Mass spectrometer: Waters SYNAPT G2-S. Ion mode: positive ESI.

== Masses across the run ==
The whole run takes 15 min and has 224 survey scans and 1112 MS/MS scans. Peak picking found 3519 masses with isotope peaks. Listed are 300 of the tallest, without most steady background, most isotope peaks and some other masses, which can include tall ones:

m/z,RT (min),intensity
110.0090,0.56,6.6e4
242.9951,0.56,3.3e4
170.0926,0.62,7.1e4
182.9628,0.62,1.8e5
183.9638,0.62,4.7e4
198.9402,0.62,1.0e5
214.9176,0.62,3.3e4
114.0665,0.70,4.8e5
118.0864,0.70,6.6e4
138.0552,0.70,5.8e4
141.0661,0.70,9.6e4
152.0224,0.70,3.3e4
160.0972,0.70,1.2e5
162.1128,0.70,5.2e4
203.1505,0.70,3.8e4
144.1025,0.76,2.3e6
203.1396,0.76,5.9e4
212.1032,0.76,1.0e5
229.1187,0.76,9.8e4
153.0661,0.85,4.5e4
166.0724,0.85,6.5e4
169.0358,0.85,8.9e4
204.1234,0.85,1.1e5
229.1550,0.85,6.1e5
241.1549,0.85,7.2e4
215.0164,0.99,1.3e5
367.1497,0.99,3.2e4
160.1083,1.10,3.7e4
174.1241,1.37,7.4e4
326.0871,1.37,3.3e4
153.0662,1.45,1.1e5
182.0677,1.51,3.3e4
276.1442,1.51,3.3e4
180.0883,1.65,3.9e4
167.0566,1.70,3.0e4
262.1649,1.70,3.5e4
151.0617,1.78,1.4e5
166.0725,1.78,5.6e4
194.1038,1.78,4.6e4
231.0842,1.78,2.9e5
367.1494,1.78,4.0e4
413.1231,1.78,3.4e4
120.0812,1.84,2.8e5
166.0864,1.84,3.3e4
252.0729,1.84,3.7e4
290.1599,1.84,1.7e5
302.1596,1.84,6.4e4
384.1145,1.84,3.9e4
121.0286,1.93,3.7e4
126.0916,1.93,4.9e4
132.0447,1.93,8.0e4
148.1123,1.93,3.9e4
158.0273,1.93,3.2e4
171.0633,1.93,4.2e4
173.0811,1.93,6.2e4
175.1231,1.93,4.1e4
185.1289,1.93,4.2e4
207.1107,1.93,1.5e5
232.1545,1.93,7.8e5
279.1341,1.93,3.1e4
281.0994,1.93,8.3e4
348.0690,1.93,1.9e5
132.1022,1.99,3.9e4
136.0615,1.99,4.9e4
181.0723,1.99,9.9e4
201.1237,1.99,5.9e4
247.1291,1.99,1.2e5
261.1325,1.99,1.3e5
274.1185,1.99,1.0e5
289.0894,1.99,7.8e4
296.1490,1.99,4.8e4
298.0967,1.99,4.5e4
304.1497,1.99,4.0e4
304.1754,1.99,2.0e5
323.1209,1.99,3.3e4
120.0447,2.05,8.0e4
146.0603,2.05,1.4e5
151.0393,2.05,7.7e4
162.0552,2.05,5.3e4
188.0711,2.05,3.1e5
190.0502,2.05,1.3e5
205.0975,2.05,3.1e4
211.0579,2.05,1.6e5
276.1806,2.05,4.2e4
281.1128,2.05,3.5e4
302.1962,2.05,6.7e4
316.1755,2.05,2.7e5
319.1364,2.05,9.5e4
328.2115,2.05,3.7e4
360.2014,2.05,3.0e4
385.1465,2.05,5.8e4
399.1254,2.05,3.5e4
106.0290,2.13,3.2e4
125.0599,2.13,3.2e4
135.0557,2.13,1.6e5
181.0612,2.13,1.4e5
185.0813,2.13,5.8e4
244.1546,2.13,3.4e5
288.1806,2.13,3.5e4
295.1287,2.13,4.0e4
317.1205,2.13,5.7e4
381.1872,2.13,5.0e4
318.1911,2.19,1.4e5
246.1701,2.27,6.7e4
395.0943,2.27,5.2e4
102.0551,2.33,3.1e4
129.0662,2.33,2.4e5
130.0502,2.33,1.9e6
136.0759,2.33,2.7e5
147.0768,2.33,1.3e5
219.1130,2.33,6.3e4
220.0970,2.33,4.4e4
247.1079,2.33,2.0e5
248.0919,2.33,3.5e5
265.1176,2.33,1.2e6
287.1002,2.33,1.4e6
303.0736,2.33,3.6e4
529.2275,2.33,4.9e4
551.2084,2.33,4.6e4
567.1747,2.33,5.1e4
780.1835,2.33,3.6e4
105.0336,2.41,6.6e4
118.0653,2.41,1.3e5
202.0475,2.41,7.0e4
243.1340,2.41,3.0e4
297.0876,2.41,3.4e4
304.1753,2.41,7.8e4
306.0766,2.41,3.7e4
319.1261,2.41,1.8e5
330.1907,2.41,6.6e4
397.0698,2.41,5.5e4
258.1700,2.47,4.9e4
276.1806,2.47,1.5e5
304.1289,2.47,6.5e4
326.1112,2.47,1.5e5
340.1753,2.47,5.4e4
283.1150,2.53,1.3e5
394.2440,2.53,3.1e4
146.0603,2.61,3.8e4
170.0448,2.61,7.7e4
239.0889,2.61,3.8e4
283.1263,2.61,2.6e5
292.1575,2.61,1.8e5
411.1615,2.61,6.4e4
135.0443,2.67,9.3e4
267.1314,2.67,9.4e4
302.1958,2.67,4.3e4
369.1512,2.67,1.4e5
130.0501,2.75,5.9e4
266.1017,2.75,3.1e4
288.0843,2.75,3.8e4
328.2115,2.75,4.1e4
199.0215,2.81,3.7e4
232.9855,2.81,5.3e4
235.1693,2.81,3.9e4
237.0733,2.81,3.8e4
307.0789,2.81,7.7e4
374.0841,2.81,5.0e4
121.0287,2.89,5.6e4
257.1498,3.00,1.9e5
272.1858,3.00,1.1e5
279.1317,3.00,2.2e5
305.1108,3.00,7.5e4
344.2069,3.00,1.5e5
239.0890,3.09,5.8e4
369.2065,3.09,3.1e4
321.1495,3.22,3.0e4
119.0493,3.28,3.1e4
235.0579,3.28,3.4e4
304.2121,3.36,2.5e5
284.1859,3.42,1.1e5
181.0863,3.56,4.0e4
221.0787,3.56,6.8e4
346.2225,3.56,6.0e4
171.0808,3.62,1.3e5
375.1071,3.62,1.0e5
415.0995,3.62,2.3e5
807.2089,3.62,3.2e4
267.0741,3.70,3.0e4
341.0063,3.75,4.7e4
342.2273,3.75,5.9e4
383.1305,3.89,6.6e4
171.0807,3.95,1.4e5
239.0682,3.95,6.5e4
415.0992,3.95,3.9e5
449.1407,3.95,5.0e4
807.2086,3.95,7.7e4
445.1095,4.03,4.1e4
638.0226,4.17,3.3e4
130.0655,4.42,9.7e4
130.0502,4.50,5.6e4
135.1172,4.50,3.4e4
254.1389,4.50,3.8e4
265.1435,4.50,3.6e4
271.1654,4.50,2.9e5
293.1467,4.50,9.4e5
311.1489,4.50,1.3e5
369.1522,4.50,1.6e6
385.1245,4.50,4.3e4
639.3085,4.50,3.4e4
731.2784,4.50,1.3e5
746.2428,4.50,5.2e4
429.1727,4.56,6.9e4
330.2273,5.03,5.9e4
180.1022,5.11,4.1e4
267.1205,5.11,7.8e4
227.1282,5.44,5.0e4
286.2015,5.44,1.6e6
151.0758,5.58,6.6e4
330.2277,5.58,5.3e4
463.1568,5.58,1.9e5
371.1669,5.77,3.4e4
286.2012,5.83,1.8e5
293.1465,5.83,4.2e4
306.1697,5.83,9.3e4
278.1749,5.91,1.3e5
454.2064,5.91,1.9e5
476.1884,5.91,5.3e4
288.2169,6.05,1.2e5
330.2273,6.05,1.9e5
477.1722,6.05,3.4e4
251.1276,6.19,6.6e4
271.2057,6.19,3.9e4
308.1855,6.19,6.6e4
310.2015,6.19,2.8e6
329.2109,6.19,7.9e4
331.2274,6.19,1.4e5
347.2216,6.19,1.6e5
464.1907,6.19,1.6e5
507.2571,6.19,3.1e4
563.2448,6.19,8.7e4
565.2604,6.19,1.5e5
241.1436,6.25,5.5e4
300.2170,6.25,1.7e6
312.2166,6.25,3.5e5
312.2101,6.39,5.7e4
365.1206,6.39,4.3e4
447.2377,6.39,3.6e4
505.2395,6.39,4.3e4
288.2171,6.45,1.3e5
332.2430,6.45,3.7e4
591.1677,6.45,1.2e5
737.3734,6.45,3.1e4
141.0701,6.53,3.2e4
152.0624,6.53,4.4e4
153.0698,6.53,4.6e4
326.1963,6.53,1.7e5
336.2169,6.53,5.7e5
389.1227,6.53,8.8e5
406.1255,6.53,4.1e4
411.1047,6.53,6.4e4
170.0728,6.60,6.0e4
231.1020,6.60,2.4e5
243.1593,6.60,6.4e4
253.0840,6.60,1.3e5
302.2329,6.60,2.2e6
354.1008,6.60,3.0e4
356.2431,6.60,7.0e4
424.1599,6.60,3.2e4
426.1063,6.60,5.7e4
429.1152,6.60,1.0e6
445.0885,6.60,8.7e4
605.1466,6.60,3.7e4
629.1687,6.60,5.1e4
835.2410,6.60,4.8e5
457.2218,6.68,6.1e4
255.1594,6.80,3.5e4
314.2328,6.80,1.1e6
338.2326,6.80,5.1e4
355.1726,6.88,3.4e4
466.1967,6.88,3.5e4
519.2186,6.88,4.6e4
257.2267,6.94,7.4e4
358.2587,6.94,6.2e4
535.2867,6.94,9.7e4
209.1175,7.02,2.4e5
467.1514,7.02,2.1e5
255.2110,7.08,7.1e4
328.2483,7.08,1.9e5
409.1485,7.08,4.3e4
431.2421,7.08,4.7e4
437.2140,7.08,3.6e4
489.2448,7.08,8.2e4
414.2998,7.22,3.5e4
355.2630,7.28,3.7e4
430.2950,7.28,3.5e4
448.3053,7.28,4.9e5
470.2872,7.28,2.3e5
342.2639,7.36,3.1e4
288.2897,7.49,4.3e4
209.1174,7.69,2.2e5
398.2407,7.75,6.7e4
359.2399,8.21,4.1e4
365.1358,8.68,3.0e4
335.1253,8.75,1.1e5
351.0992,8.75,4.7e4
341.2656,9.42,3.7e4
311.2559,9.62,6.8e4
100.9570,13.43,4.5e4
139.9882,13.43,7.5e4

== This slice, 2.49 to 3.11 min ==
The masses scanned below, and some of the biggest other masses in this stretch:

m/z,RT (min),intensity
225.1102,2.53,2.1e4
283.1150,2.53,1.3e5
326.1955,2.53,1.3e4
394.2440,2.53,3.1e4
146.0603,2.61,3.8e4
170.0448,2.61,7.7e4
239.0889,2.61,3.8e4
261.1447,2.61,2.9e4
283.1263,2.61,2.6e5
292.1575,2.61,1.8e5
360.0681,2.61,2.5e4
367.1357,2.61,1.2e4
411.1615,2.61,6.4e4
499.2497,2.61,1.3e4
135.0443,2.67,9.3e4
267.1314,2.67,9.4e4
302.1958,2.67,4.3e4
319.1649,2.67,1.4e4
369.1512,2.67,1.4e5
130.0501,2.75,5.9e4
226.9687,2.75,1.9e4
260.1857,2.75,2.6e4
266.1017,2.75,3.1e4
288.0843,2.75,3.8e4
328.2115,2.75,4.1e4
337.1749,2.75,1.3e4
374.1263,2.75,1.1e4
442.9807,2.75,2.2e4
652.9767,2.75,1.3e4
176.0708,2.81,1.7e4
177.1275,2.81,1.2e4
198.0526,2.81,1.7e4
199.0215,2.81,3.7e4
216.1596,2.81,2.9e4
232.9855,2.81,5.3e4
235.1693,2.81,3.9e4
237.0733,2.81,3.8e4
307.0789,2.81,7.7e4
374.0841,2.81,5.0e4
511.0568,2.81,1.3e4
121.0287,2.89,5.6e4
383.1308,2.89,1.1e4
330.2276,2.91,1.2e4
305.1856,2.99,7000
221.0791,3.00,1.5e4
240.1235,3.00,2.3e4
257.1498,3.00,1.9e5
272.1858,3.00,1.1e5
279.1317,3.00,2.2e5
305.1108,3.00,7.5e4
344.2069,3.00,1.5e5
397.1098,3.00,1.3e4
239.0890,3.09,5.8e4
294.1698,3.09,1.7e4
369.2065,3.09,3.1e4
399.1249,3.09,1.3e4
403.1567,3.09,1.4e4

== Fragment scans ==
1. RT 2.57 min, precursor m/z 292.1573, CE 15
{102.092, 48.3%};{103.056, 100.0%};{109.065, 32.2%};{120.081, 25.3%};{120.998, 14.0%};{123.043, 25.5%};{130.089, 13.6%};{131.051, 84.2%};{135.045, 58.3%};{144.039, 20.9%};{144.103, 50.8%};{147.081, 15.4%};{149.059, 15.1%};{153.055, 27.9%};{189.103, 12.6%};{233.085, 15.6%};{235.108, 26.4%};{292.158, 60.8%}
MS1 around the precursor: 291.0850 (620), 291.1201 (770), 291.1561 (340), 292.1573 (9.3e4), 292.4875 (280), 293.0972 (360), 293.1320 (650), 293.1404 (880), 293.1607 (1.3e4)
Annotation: Losses from the precursor: C3H9N to 233.085. Fragments with one fitting formula: 120.081 C8H10N+, 102.092 C5H12NO+. No confident formula. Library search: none.

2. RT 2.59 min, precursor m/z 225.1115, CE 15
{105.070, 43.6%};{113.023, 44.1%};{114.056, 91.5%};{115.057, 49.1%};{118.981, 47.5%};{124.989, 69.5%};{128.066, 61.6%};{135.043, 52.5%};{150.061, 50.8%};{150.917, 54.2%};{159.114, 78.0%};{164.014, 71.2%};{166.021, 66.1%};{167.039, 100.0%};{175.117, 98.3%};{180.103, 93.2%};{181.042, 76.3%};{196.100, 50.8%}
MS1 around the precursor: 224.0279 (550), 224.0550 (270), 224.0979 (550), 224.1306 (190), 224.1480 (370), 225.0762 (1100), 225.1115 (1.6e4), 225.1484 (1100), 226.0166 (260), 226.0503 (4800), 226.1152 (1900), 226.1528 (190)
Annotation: Fragments with one fitting formula: 105.070 C8H9+. No confident formula. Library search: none.

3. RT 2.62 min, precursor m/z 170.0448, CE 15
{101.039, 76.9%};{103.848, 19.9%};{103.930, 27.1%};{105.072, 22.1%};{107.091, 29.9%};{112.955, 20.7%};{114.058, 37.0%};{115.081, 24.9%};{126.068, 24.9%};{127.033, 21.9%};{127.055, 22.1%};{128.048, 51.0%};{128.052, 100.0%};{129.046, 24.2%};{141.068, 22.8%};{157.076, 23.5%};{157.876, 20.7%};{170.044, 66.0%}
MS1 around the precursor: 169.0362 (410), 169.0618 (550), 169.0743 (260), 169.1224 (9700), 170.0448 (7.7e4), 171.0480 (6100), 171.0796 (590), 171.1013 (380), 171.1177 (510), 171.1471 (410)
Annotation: Best ion formula, uncertain: C7H8NO4+. This scan alone may not settle the call. Some main peaks are unassigned, so the spectrum may be mixed.

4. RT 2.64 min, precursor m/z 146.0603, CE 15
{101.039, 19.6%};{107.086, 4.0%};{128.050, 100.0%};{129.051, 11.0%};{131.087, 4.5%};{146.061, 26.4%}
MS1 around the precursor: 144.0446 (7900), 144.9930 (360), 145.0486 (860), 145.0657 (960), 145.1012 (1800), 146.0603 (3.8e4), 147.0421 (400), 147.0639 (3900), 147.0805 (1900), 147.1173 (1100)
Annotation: Ion formula C9H8NO+; adduct and structure open. This scan alone may not settle the call.
Peaks: m/z 101.039 C8H5+ (CH3NO lost); m/z 128.050 C9H6N+ (H2O lost); m/z 146.061 C9H8NO+ precursor

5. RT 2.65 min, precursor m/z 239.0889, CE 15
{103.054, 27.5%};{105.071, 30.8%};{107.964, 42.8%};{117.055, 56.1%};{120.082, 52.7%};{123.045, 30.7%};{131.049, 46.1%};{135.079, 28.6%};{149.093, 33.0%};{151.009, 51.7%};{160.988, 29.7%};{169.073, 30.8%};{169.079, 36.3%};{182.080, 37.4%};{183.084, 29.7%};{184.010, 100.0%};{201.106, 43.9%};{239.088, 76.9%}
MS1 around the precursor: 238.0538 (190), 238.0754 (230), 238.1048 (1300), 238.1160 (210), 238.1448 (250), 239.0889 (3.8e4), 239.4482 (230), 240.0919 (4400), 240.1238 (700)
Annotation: Fragments with one fitting formula: 117.055 C5H9O3+. No confident formula. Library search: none.

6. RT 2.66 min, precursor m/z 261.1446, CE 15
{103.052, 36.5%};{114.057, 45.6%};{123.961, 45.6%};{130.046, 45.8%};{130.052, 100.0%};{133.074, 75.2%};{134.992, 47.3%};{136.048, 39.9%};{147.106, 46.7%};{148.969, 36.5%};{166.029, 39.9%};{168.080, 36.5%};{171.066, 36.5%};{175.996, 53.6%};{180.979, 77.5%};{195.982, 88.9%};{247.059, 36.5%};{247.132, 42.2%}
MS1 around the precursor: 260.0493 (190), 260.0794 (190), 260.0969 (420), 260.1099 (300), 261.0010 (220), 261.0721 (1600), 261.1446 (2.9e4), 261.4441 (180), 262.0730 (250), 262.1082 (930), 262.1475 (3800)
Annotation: Ion formula C11H21N2O5+; adduct and structure open. This scan alone may not settle the call. Some main peaks are unassigned, so the spectrum may be mixed.

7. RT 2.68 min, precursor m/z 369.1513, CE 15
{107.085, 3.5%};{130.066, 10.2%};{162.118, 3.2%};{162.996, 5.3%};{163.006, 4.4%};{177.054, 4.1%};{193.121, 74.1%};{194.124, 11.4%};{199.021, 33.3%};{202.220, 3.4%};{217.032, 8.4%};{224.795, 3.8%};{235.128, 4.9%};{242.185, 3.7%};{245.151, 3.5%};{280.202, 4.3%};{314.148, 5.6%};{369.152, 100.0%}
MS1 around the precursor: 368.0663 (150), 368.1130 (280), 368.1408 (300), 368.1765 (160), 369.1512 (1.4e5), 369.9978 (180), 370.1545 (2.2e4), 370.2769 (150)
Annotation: Best ion formula, uncertain: C16H26NaO8+.
Peaks: m/z 107.085 C8H11+; m/z 193.121 C10H18NaO2+; m/z 199.021 C6H8NaO6+; m/z 217.032 C6H10NaO7+; m/z 245.151 C14H22NaO2+; m/z 369.152 C16H26NaO8+ precursor

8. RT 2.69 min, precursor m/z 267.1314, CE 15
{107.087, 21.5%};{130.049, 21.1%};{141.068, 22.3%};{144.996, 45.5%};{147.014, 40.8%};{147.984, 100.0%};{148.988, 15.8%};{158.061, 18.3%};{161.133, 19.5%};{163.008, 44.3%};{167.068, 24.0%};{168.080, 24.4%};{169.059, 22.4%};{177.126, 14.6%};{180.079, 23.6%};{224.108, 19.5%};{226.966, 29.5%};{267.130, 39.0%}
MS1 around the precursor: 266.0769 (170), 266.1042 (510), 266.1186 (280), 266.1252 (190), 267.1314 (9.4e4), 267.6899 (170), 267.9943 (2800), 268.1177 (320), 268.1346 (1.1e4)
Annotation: Best ion formula, uncertain: C11H20N2NaO4+. This scan alone may not settle the call. Some main peaks are unassigned, so the spectrum may be mixed.

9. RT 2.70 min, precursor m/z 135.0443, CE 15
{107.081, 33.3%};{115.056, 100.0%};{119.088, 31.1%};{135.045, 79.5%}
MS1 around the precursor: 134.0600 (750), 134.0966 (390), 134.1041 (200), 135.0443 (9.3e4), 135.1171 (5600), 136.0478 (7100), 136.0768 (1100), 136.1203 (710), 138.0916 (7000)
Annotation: Best ion formula, uncertain: C8H7O2+. This scan alone may not settle the call. Some main peaks are unassigned, so the spectrum may be mixed.

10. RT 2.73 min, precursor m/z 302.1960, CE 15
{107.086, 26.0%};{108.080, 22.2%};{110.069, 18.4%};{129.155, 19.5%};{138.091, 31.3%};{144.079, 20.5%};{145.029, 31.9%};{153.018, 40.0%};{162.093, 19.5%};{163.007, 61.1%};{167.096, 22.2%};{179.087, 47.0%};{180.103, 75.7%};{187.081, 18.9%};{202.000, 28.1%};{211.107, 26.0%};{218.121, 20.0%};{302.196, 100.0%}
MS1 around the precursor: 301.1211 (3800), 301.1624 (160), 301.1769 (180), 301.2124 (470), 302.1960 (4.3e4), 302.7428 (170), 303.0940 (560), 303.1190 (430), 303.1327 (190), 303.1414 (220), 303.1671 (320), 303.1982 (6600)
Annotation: Fragments with one fitting formula: 107.086 C8H11+. No confident formula. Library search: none.

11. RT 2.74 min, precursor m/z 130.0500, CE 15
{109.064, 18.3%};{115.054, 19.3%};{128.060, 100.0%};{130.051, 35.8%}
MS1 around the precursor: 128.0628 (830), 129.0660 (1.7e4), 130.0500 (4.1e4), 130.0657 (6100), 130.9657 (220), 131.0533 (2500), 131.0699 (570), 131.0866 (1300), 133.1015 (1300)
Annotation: Best ion formula, uncertain: C5H8NO3+. This scan alone may not settle the call. Some main peaks are unassigned, so the spectrum may be mixed.

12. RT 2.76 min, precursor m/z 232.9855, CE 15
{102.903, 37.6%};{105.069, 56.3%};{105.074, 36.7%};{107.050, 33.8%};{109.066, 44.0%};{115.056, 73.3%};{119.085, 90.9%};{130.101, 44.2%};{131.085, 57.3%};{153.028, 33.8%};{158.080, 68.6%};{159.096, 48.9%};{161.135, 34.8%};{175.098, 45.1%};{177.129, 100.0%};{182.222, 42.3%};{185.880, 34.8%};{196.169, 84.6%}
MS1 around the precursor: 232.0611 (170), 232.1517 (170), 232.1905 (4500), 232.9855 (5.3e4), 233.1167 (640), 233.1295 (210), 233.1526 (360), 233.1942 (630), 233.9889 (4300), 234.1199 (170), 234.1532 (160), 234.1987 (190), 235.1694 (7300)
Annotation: Losses from the precursor: SO3 to 153.028. No confident formula. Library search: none.

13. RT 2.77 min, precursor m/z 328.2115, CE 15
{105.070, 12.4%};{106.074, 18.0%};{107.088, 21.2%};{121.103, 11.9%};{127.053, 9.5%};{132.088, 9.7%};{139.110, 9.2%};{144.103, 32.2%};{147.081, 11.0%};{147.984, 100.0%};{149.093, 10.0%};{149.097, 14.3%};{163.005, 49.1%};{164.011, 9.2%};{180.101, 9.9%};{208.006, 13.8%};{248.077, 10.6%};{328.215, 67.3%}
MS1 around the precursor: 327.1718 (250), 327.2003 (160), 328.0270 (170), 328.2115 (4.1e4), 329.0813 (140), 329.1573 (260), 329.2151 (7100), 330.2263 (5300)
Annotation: Best ion formula, uncertain: C17H30NO5+. This spectrum alone may not be enough to confirm it. Some main peaks are unassigned, so the spectrum may be mixed.

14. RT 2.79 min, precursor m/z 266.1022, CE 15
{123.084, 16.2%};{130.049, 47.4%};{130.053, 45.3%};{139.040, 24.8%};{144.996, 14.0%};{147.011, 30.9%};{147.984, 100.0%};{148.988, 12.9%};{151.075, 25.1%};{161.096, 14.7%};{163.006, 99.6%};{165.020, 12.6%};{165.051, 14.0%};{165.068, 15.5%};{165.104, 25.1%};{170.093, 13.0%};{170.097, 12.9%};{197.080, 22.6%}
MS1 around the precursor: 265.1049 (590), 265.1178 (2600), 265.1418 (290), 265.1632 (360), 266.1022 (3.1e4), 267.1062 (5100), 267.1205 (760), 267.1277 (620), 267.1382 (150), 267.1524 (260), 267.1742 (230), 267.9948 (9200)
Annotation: Best ion formula, uncertain: C13H16NO5+. This spectrum alone may not be enough to confirm it.

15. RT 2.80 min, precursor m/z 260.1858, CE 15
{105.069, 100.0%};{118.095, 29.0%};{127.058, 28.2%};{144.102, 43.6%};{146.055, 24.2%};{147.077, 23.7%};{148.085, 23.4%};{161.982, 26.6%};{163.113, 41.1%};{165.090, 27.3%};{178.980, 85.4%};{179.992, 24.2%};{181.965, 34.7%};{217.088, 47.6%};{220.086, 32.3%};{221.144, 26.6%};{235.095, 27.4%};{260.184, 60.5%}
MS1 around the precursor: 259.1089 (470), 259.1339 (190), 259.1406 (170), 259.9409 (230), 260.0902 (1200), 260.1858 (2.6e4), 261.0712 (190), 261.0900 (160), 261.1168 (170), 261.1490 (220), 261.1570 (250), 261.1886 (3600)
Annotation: No confident formula. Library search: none.

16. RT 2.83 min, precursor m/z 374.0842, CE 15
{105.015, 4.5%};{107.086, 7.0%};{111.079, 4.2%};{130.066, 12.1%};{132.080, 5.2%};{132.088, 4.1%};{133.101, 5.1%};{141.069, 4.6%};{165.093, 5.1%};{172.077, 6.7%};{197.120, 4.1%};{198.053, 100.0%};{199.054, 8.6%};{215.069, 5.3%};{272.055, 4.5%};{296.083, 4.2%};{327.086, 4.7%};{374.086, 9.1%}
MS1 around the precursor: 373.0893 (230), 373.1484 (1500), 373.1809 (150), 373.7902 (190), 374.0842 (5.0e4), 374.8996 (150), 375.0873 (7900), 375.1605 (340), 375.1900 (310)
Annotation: Losses from the precursor: C6H8O6 to 198.053. Fragments with one fitting formula: 133.101 C10H13+, 130.066 C9H8N+, 107.086 C8H11+. No confident formula. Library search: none.

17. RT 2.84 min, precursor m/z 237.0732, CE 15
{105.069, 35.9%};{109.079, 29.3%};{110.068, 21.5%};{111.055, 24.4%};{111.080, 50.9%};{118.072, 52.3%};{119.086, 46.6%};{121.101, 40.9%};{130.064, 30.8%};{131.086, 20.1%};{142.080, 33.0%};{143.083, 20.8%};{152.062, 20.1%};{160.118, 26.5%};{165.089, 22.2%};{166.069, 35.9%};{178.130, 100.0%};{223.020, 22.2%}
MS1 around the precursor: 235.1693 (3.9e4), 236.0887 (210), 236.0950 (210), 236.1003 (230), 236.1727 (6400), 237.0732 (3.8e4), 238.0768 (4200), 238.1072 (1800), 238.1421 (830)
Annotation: No confident formula. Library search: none.

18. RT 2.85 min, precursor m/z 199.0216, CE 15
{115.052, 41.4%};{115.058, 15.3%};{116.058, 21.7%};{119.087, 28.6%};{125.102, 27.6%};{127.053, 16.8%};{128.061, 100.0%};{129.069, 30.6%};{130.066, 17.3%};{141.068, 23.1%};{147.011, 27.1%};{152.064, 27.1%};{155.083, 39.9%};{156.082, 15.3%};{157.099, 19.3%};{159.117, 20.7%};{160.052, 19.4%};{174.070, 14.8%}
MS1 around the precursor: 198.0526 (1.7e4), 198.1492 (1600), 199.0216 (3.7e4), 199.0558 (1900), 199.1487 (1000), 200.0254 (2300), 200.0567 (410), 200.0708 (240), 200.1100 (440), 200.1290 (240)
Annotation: No confident formula. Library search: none.

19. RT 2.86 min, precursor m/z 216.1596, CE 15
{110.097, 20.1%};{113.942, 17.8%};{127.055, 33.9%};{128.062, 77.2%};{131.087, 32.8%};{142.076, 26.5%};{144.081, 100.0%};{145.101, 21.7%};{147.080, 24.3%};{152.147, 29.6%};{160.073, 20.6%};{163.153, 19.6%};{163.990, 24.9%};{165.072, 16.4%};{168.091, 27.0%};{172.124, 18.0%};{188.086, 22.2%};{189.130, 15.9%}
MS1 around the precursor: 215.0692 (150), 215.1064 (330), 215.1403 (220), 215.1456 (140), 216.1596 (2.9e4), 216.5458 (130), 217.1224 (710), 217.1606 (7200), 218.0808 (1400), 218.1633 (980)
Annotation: Best ion formula, uncertain: C11H22NO3+. Some main peaks are unassigned, so the spectrum may be mixed.

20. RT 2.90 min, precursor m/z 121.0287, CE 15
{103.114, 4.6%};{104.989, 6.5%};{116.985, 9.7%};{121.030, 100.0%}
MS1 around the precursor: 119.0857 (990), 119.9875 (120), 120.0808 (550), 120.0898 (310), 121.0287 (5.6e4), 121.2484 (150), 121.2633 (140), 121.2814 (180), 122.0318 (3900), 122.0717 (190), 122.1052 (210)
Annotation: Best ion formula, uncertain: C7H5O2+. Possibly formed in the source.

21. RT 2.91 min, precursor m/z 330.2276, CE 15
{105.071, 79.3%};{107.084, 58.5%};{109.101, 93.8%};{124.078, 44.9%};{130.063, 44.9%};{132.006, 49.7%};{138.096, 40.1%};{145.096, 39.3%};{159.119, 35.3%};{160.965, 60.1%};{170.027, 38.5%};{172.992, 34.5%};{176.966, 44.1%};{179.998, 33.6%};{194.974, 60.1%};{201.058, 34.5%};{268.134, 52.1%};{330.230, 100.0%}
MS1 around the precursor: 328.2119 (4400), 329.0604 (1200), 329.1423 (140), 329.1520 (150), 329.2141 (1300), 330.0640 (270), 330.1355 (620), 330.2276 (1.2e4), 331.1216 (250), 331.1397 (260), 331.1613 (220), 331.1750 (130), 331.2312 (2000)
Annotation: Best ion formula, uncertain: C17H32NO5+. Another ion of the same compound would help confirm this. Some main peaks are unassigned, so the spectrum may be mixed.

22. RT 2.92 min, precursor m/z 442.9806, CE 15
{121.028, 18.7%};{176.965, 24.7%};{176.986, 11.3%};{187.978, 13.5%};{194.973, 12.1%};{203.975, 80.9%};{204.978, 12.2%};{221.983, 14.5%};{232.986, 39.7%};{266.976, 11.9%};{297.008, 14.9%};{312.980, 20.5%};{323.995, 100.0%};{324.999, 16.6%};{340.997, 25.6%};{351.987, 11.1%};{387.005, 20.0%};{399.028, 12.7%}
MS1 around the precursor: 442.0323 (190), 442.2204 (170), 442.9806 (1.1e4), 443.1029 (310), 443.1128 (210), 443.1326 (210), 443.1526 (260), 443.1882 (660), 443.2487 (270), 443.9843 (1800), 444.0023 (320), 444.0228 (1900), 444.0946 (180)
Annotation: Reads as metal adduct ion.

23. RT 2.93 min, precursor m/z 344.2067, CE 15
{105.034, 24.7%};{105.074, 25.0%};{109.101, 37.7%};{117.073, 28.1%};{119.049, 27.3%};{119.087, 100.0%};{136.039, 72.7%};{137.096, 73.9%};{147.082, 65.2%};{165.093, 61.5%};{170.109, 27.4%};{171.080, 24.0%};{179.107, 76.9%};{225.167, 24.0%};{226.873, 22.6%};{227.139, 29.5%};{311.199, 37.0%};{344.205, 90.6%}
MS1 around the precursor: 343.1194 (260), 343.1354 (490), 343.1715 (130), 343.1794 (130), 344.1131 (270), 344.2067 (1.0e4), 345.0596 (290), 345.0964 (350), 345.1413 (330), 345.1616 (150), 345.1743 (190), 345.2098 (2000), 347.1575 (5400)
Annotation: Ion formula C17H30NO6+; adduct and structure open. This scan alone may not settle the call.

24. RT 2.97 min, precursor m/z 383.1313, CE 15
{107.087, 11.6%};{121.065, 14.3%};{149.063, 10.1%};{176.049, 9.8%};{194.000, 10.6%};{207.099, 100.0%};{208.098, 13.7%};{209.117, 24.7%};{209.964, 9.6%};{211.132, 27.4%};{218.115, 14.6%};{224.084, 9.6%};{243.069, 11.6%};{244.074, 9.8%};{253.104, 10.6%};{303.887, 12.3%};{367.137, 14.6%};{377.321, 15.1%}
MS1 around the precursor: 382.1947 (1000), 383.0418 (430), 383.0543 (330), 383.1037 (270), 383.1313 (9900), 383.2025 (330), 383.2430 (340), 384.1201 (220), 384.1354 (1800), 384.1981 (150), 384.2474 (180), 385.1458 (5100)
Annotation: Losses from the precursor: C6H8O6 to 207.099. Fragments with one fitting formula: 107.087 C8H11+. No confident formula. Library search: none.

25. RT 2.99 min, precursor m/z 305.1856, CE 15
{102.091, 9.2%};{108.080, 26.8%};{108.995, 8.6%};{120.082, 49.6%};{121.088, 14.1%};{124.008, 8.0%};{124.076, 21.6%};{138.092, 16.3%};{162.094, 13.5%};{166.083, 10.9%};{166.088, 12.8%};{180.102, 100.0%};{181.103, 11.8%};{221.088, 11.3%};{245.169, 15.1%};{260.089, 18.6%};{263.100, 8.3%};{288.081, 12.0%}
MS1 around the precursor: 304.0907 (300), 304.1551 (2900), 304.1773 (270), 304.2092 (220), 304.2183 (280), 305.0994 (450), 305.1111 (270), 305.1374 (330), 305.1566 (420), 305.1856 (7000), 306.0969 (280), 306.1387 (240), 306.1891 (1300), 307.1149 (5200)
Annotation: Best ion formula, uncertain: C17H25N2O3+.
Peaks: m/z 102.091 C5H12NO+; m/z 108.080 C7H10N+; m/z 120.082 C8H10N+; m/z 124.076 C7H10NO+; m/z 138.092 C8H12NO+; m/z 180.102 C10H14NO2+

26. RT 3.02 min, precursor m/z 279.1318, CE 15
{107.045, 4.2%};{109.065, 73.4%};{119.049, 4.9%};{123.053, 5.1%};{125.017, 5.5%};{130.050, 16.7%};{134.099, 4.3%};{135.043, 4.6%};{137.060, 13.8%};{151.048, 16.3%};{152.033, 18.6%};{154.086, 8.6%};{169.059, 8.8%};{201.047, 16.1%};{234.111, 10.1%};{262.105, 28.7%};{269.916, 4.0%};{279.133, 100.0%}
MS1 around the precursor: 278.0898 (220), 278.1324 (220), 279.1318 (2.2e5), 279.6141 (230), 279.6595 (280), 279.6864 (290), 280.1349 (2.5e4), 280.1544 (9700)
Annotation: Best ion formula, uncertain: C12H20N2NaO4+. Likely class: Carboxylic acids and derivatives. Another ion of the same compound would help confirm this.
Peaks: m/z 107.045 C2H7N2O3+; m/z 109.065 C7H9O+; m/z 119.049 C8H7O+; m/z 123.053 C4H8N2NaO+; m/z 130.050 C5H8NO3+; m/z 137.060 C8H9O2+; m/z 151.048 C5H8N2NaO2+; m/z 152.033 C5H7NNaO3+; m/z 154.086 C8H12NO2+; m/z 169.059 C5H10N2NaO3+; m/z 234.111 C11H17NNaO3+ (CH3NO lost); m/z 262.105 C12H17NNaO4+ (NH3 lost); m/z 279.133 C12H20N2NaO4+ precursor

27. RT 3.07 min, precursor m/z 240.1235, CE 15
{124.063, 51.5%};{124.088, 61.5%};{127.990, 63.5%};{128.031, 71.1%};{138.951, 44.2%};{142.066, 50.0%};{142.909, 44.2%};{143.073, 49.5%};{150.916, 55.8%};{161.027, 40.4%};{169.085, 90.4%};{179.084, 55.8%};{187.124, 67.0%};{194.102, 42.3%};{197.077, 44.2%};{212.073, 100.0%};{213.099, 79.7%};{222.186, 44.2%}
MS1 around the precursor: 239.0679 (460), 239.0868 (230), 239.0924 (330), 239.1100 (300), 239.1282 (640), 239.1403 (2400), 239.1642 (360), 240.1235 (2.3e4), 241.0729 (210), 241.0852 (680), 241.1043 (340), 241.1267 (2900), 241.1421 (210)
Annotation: Best ion formula, uncertain: C12H18NO4+. This scan alone may not settle the call. Some main peaks are unassigned, so the spectrum may be mixed.

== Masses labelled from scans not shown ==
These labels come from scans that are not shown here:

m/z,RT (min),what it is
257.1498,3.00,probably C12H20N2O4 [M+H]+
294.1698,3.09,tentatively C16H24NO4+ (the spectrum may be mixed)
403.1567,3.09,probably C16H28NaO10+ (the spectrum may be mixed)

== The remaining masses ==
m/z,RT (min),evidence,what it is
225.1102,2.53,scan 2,unknown
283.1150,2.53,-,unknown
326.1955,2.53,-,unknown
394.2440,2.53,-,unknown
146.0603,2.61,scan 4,probably C9H8NO+
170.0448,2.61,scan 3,tentatively C7H8NO4+ (the spectrum may be mixed)
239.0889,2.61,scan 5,unknown
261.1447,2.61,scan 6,probably C11H21N2O5+ (the spectrum may be mixed)
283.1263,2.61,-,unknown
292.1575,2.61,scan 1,unknown
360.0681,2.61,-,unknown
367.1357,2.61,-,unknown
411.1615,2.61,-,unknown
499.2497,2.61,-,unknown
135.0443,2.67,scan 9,tentatively C8H7O2+ (the spectrum may be mixed)
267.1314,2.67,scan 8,tentatively C11H20N2NaO4+ (the spectrum may be mixed)
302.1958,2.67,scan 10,unknown
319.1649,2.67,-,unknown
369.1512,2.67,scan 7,tentatively C16H26NaO8+
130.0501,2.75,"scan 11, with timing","C5H8NO3+, probably an in-source fragment of the molecule that gives 266.1017 (tentatively C13H16NO5+)"
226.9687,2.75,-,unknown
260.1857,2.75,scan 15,unknown
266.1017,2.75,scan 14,tentatively C13H16NO5+
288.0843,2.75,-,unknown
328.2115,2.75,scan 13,tentatively C17H30NO5+ (the spectrum may be mixed)
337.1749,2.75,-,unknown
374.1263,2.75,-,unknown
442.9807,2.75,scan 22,probably a metal adduct ion
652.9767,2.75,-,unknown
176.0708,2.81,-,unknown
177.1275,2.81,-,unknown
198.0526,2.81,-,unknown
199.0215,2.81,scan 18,unknown
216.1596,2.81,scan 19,tentatively C11H22NO3+ (the spectrum may be mixed)
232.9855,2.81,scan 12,unknown
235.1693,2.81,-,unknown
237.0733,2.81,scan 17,unknown
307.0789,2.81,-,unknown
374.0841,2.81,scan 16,unknown
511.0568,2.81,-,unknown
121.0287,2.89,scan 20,tentatively C7H5O2+
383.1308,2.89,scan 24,unknown
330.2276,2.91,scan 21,tentatively C17H32NO5+ (the spectrum may be mixed)
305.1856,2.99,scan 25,tentatively C17H25N2O3+
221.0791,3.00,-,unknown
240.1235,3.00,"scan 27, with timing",probably [M+H-NH3]+ of the molecule that gives 257.1498 (C12H20N2O4)
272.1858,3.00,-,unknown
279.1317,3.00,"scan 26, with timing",probably [M+Na]+ of the molecule that gives 257.1498 (C12H20N2O4)
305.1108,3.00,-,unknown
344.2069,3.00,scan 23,probably C17H30NO6+
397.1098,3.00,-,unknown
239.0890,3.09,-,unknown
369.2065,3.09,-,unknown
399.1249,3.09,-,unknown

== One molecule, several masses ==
- At 3.00 min, 3 masses probably come from one molecule, C12H20N2O4: 257.1498 [M+H]+, 279.1317 [M+Na]+ and 240.1235 [M+H-NH3]+.